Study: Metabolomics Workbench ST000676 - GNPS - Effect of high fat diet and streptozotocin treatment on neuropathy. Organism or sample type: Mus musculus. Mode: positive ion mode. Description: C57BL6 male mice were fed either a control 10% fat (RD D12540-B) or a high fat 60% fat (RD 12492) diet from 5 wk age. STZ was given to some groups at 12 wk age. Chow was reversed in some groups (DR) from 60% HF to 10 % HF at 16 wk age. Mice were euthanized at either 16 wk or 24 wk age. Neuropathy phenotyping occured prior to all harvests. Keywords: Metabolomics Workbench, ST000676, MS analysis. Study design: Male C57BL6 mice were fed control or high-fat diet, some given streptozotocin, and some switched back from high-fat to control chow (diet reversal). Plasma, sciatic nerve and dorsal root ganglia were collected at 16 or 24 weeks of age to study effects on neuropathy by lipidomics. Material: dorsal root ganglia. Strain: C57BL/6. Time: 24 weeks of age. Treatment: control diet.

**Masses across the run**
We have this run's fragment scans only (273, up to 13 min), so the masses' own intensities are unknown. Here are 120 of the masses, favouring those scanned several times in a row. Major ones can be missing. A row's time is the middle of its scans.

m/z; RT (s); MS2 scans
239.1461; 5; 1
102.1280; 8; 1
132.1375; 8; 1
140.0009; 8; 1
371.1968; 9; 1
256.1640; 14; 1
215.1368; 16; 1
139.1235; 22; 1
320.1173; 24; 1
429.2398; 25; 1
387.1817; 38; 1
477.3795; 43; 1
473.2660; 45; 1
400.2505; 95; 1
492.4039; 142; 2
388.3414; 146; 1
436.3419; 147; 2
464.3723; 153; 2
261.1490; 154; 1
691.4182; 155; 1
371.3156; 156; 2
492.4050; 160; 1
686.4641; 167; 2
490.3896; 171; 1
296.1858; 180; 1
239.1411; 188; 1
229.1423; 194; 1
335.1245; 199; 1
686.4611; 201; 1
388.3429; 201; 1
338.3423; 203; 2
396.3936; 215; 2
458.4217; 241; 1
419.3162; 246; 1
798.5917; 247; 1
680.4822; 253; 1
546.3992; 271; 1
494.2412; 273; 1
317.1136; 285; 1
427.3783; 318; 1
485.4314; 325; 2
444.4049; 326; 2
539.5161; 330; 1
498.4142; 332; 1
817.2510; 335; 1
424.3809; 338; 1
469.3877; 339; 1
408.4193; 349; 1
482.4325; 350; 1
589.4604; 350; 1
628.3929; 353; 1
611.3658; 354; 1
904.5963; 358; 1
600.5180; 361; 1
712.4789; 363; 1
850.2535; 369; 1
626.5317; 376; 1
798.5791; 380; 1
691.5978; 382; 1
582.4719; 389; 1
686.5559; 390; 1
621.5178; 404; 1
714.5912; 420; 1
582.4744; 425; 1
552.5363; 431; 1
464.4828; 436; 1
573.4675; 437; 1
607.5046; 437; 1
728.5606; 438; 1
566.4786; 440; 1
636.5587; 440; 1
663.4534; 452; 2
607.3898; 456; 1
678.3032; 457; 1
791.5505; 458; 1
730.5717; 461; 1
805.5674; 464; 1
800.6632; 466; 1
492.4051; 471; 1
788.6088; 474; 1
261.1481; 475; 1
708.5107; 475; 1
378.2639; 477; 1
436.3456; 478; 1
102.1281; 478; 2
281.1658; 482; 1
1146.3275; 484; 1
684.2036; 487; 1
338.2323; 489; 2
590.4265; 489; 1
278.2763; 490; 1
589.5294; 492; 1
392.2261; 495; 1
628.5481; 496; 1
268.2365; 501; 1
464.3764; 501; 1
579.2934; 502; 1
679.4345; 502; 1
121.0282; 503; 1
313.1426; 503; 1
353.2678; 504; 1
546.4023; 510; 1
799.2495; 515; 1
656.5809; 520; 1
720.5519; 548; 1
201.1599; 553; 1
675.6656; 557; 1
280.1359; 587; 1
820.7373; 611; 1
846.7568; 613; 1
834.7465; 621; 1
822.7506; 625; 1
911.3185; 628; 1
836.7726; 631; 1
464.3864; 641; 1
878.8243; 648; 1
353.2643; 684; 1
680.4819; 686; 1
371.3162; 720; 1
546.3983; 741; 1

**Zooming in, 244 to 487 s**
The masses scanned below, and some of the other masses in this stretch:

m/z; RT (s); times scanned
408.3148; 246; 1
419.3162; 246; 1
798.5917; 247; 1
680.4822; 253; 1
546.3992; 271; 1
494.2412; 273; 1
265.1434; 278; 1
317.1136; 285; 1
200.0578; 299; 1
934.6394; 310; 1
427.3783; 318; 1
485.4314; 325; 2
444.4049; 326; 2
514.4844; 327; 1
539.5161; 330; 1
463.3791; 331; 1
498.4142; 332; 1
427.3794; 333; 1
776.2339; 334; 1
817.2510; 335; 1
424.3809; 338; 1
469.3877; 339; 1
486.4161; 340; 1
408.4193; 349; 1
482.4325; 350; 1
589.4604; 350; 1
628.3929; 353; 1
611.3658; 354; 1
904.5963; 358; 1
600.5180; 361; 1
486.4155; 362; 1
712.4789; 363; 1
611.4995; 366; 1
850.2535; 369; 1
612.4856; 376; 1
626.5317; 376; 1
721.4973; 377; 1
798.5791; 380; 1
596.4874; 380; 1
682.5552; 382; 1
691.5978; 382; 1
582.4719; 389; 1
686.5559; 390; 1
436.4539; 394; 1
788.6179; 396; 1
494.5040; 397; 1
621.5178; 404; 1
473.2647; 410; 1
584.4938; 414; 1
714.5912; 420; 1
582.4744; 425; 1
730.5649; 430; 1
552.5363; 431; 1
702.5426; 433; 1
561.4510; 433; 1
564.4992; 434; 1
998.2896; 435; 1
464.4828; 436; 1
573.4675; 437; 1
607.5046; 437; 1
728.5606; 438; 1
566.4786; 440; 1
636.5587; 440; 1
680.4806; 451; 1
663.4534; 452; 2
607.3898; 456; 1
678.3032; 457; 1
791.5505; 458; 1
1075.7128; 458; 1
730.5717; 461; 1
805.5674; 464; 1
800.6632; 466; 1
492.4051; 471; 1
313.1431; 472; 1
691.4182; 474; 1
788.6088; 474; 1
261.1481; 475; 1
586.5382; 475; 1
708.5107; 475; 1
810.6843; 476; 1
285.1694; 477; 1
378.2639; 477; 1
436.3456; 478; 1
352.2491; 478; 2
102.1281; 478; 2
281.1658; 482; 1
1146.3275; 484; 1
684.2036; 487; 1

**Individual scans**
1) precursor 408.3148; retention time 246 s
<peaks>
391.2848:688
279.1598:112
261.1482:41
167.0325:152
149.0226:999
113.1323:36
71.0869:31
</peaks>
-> C24H42NO4+; most likely C24H38O4 as [M+NH4]+. No structure assigned. Estimated probability 0.96. Class: Benzene and substituted derivatives.
Peaks: m/z 149.0226 C8H5O3+; m/z 167.0325 C8H7O4+; m/z 279.1598 C16H23O4+ loss of C8H19N; m/z 391.2848 C24H39O4+ loss of NH3

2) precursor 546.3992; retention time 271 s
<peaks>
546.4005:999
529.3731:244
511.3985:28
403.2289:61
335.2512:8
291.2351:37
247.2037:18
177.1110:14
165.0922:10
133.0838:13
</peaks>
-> C29H56NO8+; most likely C29H52O8 as [M+NH4]+. No structure assigned. Estimated probability 0.97.
Peaks: m/z 165.0922 C10H13O2+; m/z 247.2037 C17H27O+; m/z 403.2289 C20H35O8+ loss of C9H21N; m/z 529.3731 C29H53O8+ loss of NH3; m/z 546.4005 precursor

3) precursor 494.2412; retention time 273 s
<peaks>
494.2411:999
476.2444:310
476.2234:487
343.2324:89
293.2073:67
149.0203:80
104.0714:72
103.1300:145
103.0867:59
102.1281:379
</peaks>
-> Fragments with one fitting formula: 104.0714 C4H10NO2+, 103.0867 C4H11N2O+, 102.1281 C6H16N+. No confident formula. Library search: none.

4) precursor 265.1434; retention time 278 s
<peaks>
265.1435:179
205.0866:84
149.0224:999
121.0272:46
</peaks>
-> [M+H]+ of C15H20O4; a weak lead is CCCCOC(=O)c1ccccc1C(=O)OCCC or something close to it. Estimated probability 0.51. Class: Benzene and substituted derivatives.
Candidates for C15H20O4 [M+H]+, with the chance of each: CCCCOC(=O)c1ccccc1C(=O)OCCC 0.26; something else 0.74
Peaks: m/z 121.0272 C7H5O2+ loss of C8H16O2; m/z 149.0224 C8H5O3+ loss of C7H16O; m/z 205.0866 C12H13O3+ loss of C3H8O; m/z 265.1435 precursor

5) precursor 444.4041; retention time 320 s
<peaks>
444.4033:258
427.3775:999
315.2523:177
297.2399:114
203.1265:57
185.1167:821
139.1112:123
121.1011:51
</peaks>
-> C26H54NO4+; most likely C26H50O4 as [M+NH4]+. No structure assigned. Estimated probability 1.00. Class: Fatty Acyls.
Peaks: m/z 121.1011 C9H13+; m/z 139.1112 C9H15O+; m/z 185.1167 C10H17O3+; m/z 203.1265 C10H19O4+; m/z 315.2523 C18H35O4+ loss of C8H19N; m/z 427.3775 C26H51O4+ loss of NH3; m/z 444.4033 precursor

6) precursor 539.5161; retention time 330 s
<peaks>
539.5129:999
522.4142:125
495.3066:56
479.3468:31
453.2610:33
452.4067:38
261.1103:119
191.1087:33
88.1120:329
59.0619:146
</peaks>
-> Fragments with one fitting formula: 88.1120 C5H14N+, 59.0619 C2H7N2+. No confident formula. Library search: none.

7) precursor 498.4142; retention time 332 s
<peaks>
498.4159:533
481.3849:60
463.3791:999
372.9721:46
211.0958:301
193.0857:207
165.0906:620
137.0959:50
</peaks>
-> C29H56NO5+; most likely C29H52O5 as [M+NH4]+. No structure assigned. Estimated probability 0.98.
Peaks: m/z 137.0959 C9H13O+; m/z 165.0906 C10H13O2+; m/z 193.0857 C11H13O3+; m/z 211.0958 C11H15O4+; m/z 463.3791 C29H51O4+ loss of H2O + NH3; m/z 481.3849 C29H53O5+ loss of NH3; m/z 498.4159 precursor

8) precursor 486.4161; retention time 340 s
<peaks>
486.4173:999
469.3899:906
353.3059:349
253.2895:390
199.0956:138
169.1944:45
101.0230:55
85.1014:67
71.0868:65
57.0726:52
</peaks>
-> C28H56NO5+; most likely C28H52O5 as [M+NH4]+. No structure assigned. Estimated probability 0.97.
Peaks: m/z 71.0868 C5H11+; m/z 85.1014 C6H13+; m/z 101.0230 C4H5O3+; m/z 169.1944 C12H25+; m/z 199.0956 C10H15O4+; m/z 253.2895 C18H37+; m/z 353.3059 C22H41O3+ loss of C6H15NO2; m/z 469.3899 C28H53O5+ loss of NH3; m/z 486.4173 precursor

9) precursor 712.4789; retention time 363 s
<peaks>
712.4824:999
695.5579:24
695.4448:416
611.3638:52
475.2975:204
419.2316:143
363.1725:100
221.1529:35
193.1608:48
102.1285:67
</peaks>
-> Fragments with one fitting formula: 102.1285 C6H16N+. Candidate ion formulas, none certain: C42H66NO8+ 0.17. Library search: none.

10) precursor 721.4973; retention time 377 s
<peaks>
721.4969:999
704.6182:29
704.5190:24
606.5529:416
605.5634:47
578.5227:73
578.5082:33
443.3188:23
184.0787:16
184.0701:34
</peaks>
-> Tentative composition C40H74KO8+. Another ion of the same compound would help confirm this. Estimated probability 0.52.

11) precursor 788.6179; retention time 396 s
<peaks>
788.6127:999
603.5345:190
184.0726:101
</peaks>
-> Tentative composition C44H87NO8P+. This scan alone may not settle the call. Estimated probability 0.72.
Peaks: m/z 184.0726 C5H15NO4P+; m/z 603.5345 C39H71O4+; m/z 788.6127 precursor

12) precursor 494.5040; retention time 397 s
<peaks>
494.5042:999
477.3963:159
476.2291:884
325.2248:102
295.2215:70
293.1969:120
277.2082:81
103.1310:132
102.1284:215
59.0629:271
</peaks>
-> Fragments with one fitting formula: 102.1284 C6H16N+. No confident formula. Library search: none.

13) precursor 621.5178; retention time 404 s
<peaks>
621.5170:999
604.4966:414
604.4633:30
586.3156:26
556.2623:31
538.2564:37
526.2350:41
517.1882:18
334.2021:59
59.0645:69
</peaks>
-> Candidate ion formulas, none certain: C37H69N2O5+ 0.08. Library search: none.

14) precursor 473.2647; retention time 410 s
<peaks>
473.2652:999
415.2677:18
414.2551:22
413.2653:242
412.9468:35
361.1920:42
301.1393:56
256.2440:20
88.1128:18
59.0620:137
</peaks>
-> Fragments with one fitting formula: 88.1128 C5H14N+, 59.0620 C2H7N2+. Candidate ion formulas, none certain: C26H37N2O6+ 0.13. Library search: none.

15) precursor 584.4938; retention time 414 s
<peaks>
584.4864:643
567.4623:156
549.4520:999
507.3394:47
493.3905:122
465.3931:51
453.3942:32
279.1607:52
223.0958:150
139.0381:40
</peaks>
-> Neutral losses: NH3 to 567.4623, H2O + NH3 to 549.4520. No confident formula. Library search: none.

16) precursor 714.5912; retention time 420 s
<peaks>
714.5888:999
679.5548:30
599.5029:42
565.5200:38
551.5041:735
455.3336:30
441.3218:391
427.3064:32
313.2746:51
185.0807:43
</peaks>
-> C41H80NO8+; most likely C41H76O8 as [M+NH4]+. No structure assigned. Estimated probability 0.96. Class: Glycerolipids.
Peaks: m/z 185.0807 C9H13O4+; m/z 313.2746 C19H37O3+; m/z 427.3064 C24H43O6+; m/z 441.3218 C25H45O6+; m/z 455.3336 C26H47O6+; m/z 551.5041 C35H67O4+ loss of C6H13NO4; m/z 565.5200 C36H69O4+ loss of C5H11NO4; m/z 599.5029 C39H67O4+; m/z 679.5548 C41H75O7+ loss of H2O + NH3; m/z 714.5888 precursor

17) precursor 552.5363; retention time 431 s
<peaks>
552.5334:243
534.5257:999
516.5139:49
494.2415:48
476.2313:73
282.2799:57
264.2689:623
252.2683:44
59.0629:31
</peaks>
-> Fragments are those of a ceramide. Mass fits Cer 18:1;O2/17:0, C35H69NO3, as [M+H]+.
Peaks: m/z 252.2683 C17H34N+; m/z 264.2689 C18H34N+; m/z 282.2799 C18H36NO+; m/z 516.5139 C35H66NO+ loss of 2 H2O; m/z 534.5257 C35H68NO2+ loss of H2O; m/z 552.5334 precursor

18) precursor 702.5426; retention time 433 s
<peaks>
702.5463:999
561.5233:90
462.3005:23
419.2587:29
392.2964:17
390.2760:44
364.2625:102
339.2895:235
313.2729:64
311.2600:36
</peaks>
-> C39H77NO7P+; most likely C39H76NO7P as [M+H]+. No structure assigned. Estimated probability 0.99. Class: Glycerophospholipids.
Peaks: m/z 311.2600 C19H35O3+; m/z 313.2729 C19H37O3+; m/z 339.2895 C21H39O3+; m/z 390.2760 C20H41NO4P+; m/z 419.2587 C21H40O6P+; m/z 462.3005 C23H45NO6P+; m/z 561.5233 C37H69O3+ loss of C2H8NO4P; m/z 702.5463 precursor

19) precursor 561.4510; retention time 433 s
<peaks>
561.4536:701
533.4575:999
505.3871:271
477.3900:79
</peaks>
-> Neutral losses: CO to 533.4575, C4H8 to 505.3871. Candidate ion formulas, none certain: C35H61O5+ 0.63. If right, neutral C35H60O5, [M+H]+. Assuming C35H61O5+: fragments: 533.4575 C34H61O4+, 505.3871 C31H53O5+, 477.3900 C30H53O4+. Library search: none.

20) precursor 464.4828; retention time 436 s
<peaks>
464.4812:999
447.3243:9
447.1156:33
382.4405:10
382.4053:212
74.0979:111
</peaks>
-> Candidate ion formulas, none certain: C31H62NO+ 0.80. If right, neutral C31H61NO, [M+H]+. Assuming C31H62NO+: assigned product ions: 382.4405 C26H56N+, 382.4053 C25H52NO+, 74.0979 C4H12N+. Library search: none.

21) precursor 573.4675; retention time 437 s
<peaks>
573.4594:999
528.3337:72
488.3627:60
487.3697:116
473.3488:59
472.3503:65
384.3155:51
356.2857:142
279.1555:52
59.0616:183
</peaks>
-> Tentative composition C35H66KO3+. Another ion of the same compound would help confirm this.

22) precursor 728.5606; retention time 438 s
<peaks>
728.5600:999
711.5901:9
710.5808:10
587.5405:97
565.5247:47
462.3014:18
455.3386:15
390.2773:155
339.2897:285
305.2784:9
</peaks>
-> C41H79NO7P+; most likely C41H78NO7P as [M+H]+. No structure assigned. Estimated probability 0.97. Class: Glycerophospholipids.
Peaks: m/z 339.2897 C21H39O3+; m/z 462.3014 C23H45NO6P+; m/z 565.5247 C36H69O4+ loss of C5H10NO3P; m/z 587.5405 C39H71O3+ loss of C2H8NO4P; m/z 728.5600 precursor

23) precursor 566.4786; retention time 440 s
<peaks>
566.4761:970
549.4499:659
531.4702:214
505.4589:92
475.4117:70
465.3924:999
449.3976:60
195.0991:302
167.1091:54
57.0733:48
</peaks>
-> Neutral losses: NH3 to 549.4499. Candidate ion formulas, none certain: C34H64NO5+ 0.86. If right, neutral C34H60O5, [M+NH4]+. Assuming C34H64NO5+: assigned product ions: 549.4499 C34H61O5+, 505.4589 C33H61O3+, 475.4117 C31H55O3+, 465.3924 C29H53O4+, 449.3976 C29H53O3+, 195.0991 C11H15O3+. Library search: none.

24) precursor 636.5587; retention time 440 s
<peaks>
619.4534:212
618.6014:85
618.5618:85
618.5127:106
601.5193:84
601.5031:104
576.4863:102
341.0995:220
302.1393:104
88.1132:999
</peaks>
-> The ion is C39H74NO5+. Estimated probability 0.91. Class: Glycerolipids. This scan alone may not settle the call.
Peaks: m/z 601.5193 C39H69O4+ loss of H2O + NH3

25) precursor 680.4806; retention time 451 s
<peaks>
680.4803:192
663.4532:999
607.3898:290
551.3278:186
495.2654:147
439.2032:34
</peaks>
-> [M+NH4]+ of C42H63O4P; probably Tris(2,4-di-tert-butylphenyl)phosphate, CC(C)(C)c1ccc(OP(=O)(Oc2ccc(C(C)(C)C)cc2C(C)(C)C)Oc2ccc(C(C)(C)C)cc2C(C)(C)C)c(C(C)(C)C)c1 or a near isomer. Estimated probability 0.75. Class: Organic phosphoric acids and derivatives.
Candidates for C42H63O4P [M+NH4]+, with the chance of each: Tris(2,4-di-tert-butylphenyl)phosphate, CC(C)(C)c1ccc(OP(=O)(Oc2ccc(C(C)(C)C)cc2C(C)(C)C)Oc2ccc(C(C)(C)C)cc2C(C)(C)C)c(C(C)(C)C)c1 0.39; something else 0.61
Peaks: m/z 495.2654 C30H40O4P+ loss of C12H27N; m/z 551.3278 C34H48O4P+ loss of C8H19N; m/z 607.3898 C38H56O4P+ loss of C4H11N; m/z 663.4532 C42H64O4P+ loss of NH3; m/z 680.4803 precursor

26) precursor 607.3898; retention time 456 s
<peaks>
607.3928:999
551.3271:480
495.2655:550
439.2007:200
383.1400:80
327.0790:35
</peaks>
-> C38H56O4P+; most likely C38H55O4P as [M+H]+. No structure assigned. Estimated probability 0.87. Class: Organic phosphoric acids and derivatives.
Candidates for C38H55O4P [M+H]+, with the chance of each: CC(C)(C)c1ccc(OP(=O)(Oc2ccc(C(C)(C)C)cc2C(C)(C)C)Oc2ccc(C(C)(C)C)cc2C(C)(C)C)cc1 (in silico) 0.16; (2-tert-butylphenyl) bis(2,4-ditert-butylphenyl) phosphate, CC(C)(C)c1ccc(OP(=O)(Oc2ccccc2C(C)(C)C)Oc2ccc(C(C)(C)C)cc2C(C)(C)C)c(C(C)(C)C)c1 0.04; something else 0.80
Peaks: m/z 383.1400 C22H24O4P+; m/z 439.2007 C26H32O4P+ loss of C12H24; m/z 495.2655 C30H40O4P+ loss of C8H16; m/z 551.3271 C34H48O4P+ loss of C4H8; m/z 607.3928 precursor

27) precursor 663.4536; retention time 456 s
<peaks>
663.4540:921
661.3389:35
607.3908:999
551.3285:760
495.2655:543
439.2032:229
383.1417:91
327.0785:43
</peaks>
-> Comes out with scan 25, and the two masses fit one molecule, C42H63O4P, as [M+NH4]+ there and [M+H]+ here. Neutral formula C42H63O4P ([M+H]+); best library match Tris(2,4-di-tert-butylphenyl)phosphate, SMILES CC(C)(C)c1ccc(OP(=O)(Oc2ccc(C(C)(C)C)cc2C(C)(C)C)Oc2ccc(C(C)(C)C)cc2C(C)(C)C)c(C(C)(C)C)c1. Isomers are not excluded. Compound class: Organic acids and derivatives / Organic phosphoric acids and derivatives.
Peaks: m/z 383.1417 C22H24O4P+; m/z 439.2032 C26H32O4P+; m/z 495.2655 C30H40O4P+ loss of C12H24; m/z 551.3285 C34H48O4P+ loss of C8H16; m/z 607.3908 C38H56O4P+ loss of C4H8; m/z 663.4540 precursor

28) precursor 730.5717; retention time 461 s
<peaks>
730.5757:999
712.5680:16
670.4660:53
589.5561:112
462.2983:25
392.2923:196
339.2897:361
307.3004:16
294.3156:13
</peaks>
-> C41H81NO7P+; most likely C41H80NO7P as [M+H]+. No structure assigned. Estimated probability 1.00. Class: Glycerophospholipids.
Peaks: m/z 307.3004 C21H39O+; m/z 339.2897 C21H39O3+; m/z 462.2983 C23H45NO6P+; m/z 589.5561 C39H73O3+ loss of C2H8NO4P; m/z 712.5680 C41H79NO6P+ loss of H2O; m/z 730.5757 precursor

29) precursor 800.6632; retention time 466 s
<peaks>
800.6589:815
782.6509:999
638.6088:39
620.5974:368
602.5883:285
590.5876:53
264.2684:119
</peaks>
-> C46H90NO9+; most likely C46H89NO9 as [M+H]+. No structure assigned. Estimated probability 1.00. Class: Fatty Acyls.
Peaks: m/z 264.2684 C18H34N+; m/z 590.5876 C39H76NO2+; m/z 602.5883 C40H76NO2+ loss of C6H14O7; m/z 620.5974 C40H78NO3+ loss of C6H12O6; m/z 782.6509 C46H88NO8+ loss of H2O; m/z 800.6589 precursor

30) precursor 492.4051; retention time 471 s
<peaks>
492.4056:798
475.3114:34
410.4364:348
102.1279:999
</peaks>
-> Tentative composition C30H54NO4+. This scan alone may not settle the call. Estimated probability 0.80.

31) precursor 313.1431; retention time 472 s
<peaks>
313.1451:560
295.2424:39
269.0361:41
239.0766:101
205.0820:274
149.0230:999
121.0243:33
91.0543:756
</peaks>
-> [M+H]+ of C19H20O4; probably Benzyl butyl phthalate, CCCCOC(=O)c1ccccc1C(=O)OCc1ccccc1 or a near isomer. Estimated probability 0.71. Class: Benzene and substituted derivatives.
Peaks: m/z 91.0543 C7H7+; m/z 149.0230 C8H5O3+ loss of C11H16O; m/z 313.1451 precursor

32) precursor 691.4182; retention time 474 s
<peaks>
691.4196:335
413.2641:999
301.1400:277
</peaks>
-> Tentative composition C40H60NaO8+. This scan alone may not settle the call. Estimated probability 0.88.

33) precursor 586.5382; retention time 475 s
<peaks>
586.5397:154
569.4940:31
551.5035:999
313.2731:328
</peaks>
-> Level 3: DG 16:0_16:0 | C35H68O5 | [M+NH4]+. Branching and the place of the chain on the backbone are not determined.
Peaks: m/z 313.2731 C19H37O3+; m/z 551.5035 C35H67O4+ loss of H2O + NH3; m/z 586.5397 precursor

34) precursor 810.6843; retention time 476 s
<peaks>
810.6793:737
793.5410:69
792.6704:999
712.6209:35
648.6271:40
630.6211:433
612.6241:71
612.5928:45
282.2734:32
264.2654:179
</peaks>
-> Tentatively the lipid HexCer 42:2;O2 (C48H91NO8, [M+H]+). Estimated probability 0.53.
Peaks: m/z 264.2654 C18H34N+; m/z 612.5928 C38H78NO4+ loss of C10H14O4; m/z 612.6241 C39H82NO3+ loss of C9H10O5; m/z 630.6211 C42H80NO2+ loss of C6H12O6; m/z 648.6271 C42H82NO3+ loss of C6H10O5; m/z 792.6704 C48H90NO7+ loss of H2O; m/z 810.6793 precursor

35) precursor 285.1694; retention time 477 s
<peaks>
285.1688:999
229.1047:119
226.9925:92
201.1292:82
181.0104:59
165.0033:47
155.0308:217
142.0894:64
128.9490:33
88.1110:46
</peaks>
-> Neutral losses: C4H8 to 229.1047. Fragments with one fitting formula: 88.1110 C5H14N+. No confident formula. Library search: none.

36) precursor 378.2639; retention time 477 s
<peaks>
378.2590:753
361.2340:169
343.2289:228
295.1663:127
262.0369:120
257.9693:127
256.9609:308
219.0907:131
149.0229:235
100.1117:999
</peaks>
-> C22H36NO4+; most likely C22H35NO4 as [M+H]+. No structure assigned. Estimated probability 0.84. Class: Benzene and substituted derivatives. This scan alone may not settle the call.
Candidates for C22H35NO4 [M+H]+, with the chance of each: CCCCCCCCOC(=O)c1ccccc1C(=O)OCCN(CC)CC 0.13; something else 0.87
Peaks: m/z 100.1117 C6H14N+; m/z 149.0229 C8H5O3+; m/z 343.2289 C22H31O3+ loss of H2O + NH3; m/z 361.2340 C22H33O4+ loss of NH3; m/z 378.2590 precursor

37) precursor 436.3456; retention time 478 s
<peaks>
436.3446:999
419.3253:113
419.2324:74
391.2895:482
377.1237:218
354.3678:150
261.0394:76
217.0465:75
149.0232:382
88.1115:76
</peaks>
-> Tentative composition C26H46NO4+. This scan alone may not settle the call.

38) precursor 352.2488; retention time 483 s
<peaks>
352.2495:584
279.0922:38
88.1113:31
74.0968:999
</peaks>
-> The ion is C20H34NO4+. Estimated probability 0.95.
Peaks: m/z 74.0968 C4H12N+; m/z 352.2495 precursor

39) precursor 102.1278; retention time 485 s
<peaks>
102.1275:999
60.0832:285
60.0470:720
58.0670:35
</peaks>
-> Tentative composition C6H16N+.

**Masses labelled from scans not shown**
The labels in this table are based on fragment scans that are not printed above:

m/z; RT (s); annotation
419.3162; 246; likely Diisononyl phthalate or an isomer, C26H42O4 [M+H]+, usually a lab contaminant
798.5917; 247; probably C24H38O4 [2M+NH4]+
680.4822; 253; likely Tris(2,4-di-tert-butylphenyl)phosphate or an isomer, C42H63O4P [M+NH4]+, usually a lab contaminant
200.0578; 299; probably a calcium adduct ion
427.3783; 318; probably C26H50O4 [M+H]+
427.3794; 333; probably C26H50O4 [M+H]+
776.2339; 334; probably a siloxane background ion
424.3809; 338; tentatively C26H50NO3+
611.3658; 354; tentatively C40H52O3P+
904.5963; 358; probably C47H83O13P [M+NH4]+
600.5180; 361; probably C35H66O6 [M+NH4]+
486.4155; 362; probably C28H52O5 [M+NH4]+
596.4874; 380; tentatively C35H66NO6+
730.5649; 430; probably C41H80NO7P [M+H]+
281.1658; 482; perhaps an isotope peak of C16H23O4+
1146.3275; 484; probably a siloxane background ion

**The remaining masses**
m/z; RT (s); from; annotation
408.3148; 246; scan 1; probably C24H38O4 [M+NH4]+
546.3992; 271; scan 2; probably C29H52O8 [M+NH4]+
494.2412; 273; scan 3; unknown
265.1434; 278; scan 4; tentatively CCCCOC(=O)c1ccccc1C(=O)OCCC or an isomer, C15H20O4 [M+H]+, usually a lab contaminant
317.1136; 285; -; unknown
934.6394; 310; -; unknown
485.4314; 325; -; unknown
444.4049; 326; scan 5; probably C26H50O4 [M+NH4]+
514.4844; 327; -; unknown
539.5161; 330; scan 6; unknown
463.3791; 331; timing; probably [M+H-H2O]+ of the molecule that gives 498.4142 (C29H52O5)
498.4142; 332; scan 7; probably C29H52O5 [M+NH4]+
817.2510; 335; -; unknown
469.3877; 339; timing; probably [M+H]+ of the molecule that gives 486.4161 (C28H52O5)
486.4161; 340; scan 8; probably C28H52O5 [M+NH4]+
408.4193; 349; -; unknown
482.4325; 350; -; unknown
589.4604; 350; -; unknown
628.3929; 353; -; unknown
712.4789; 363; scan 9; unknown
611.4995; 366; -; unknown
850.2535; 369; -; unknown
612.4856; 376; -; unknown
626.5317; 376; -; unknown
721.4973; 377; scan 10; tentatively C40H74KO8+
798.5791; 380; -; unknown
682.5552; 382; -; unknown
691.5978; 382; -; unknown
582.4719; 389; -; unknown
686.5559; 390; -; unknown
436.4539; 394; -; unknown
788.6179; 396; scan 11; tentatively C44H87NO8P+
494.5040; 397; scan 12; unknown
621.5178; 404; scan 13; unknown
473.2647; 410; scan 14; unknown
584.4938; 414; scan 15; unknown
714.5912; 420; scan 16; probably C41H76O8 [M+NH4]+
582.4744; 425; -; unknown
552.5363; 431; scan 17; Cer 18:1;O2/17:0, C35H69NO3 [M+H]+
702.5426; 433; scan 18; probably C39H76NO7P [M+H]+
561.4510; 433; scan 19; unknown
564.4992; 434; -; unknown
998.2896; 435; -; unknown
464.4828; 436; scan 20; unknown
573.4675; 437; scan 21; tentatively C35H66KO3+
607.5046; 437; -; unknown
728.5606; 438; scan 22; probably C41H78NO7P [M+H]+
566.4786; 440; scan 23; unknown
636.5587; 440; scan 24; probably C39H74NO5+
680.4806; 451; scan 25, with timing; probably [M+NH4]+ of the molecule that gives 663.4534 (putatively Tris(2,4-di-tert-butylphenyl)phosphate), usually a lab contaminant
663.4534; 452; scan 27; putatively Tris(2,4-di-tert-butylphenyl)phosphate, C42H63O4P [M+H]+, usually a lab contaminant
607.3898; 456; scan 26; probably C38H55O4P [M+H]+
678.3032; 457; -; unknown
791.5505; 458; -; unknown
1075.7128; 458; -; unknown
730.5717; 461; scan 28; probably C41H80NO7P [M+H]+
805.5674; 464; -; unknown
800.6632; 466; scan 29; probably C46H89NO9 [M+H]+
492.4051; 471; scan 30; tentatively C30H54NO4+
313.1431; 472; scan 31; likely Benzyl butyl phthalate or an isomer, C19H20O4 [M+H]+, usually a lab contaminant
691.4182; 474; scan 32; tentatively C40H60NaO8+
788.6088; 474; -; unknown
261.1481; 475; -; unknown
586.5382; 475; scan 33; DG 16:0_16:0, C35H68O5 [M+NH4]+
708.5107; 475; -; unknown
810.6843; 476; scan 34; tentatively HexCer 42:2;O2, C48H91NO8 [M+H]+
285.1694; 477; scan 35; unknown
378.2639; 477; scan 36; probably C22H35NO4 [M+H]+
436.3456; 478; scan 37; tentatively C26H46NO4+
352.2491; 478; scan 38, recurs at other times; C20H34NO4+ (perhaps background, or a peak's tail)
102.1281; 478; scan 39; tentatively C6H16N+
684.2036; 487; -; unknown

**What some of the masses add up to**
- At 332 s, 2 masses probably come from one molecule, C29H52O5: 498.4142 [M+NH4]+ and 463.3791 [M+H-H2O]+.
- At 340 s, 2 masses probably come from one molecule, C28H52O5: 486.4161 [M+NH4]+ and 469.3877 [M+H]+.
- At 452 s, 2 masses probably come from one molecule, putatively Tris(2,4-di-tert-butylphenyl)phosphate (C42H63O4P), usually a lab contaminant: 663.4534 [M+H]+ and 680.4806 [M+NH4]+.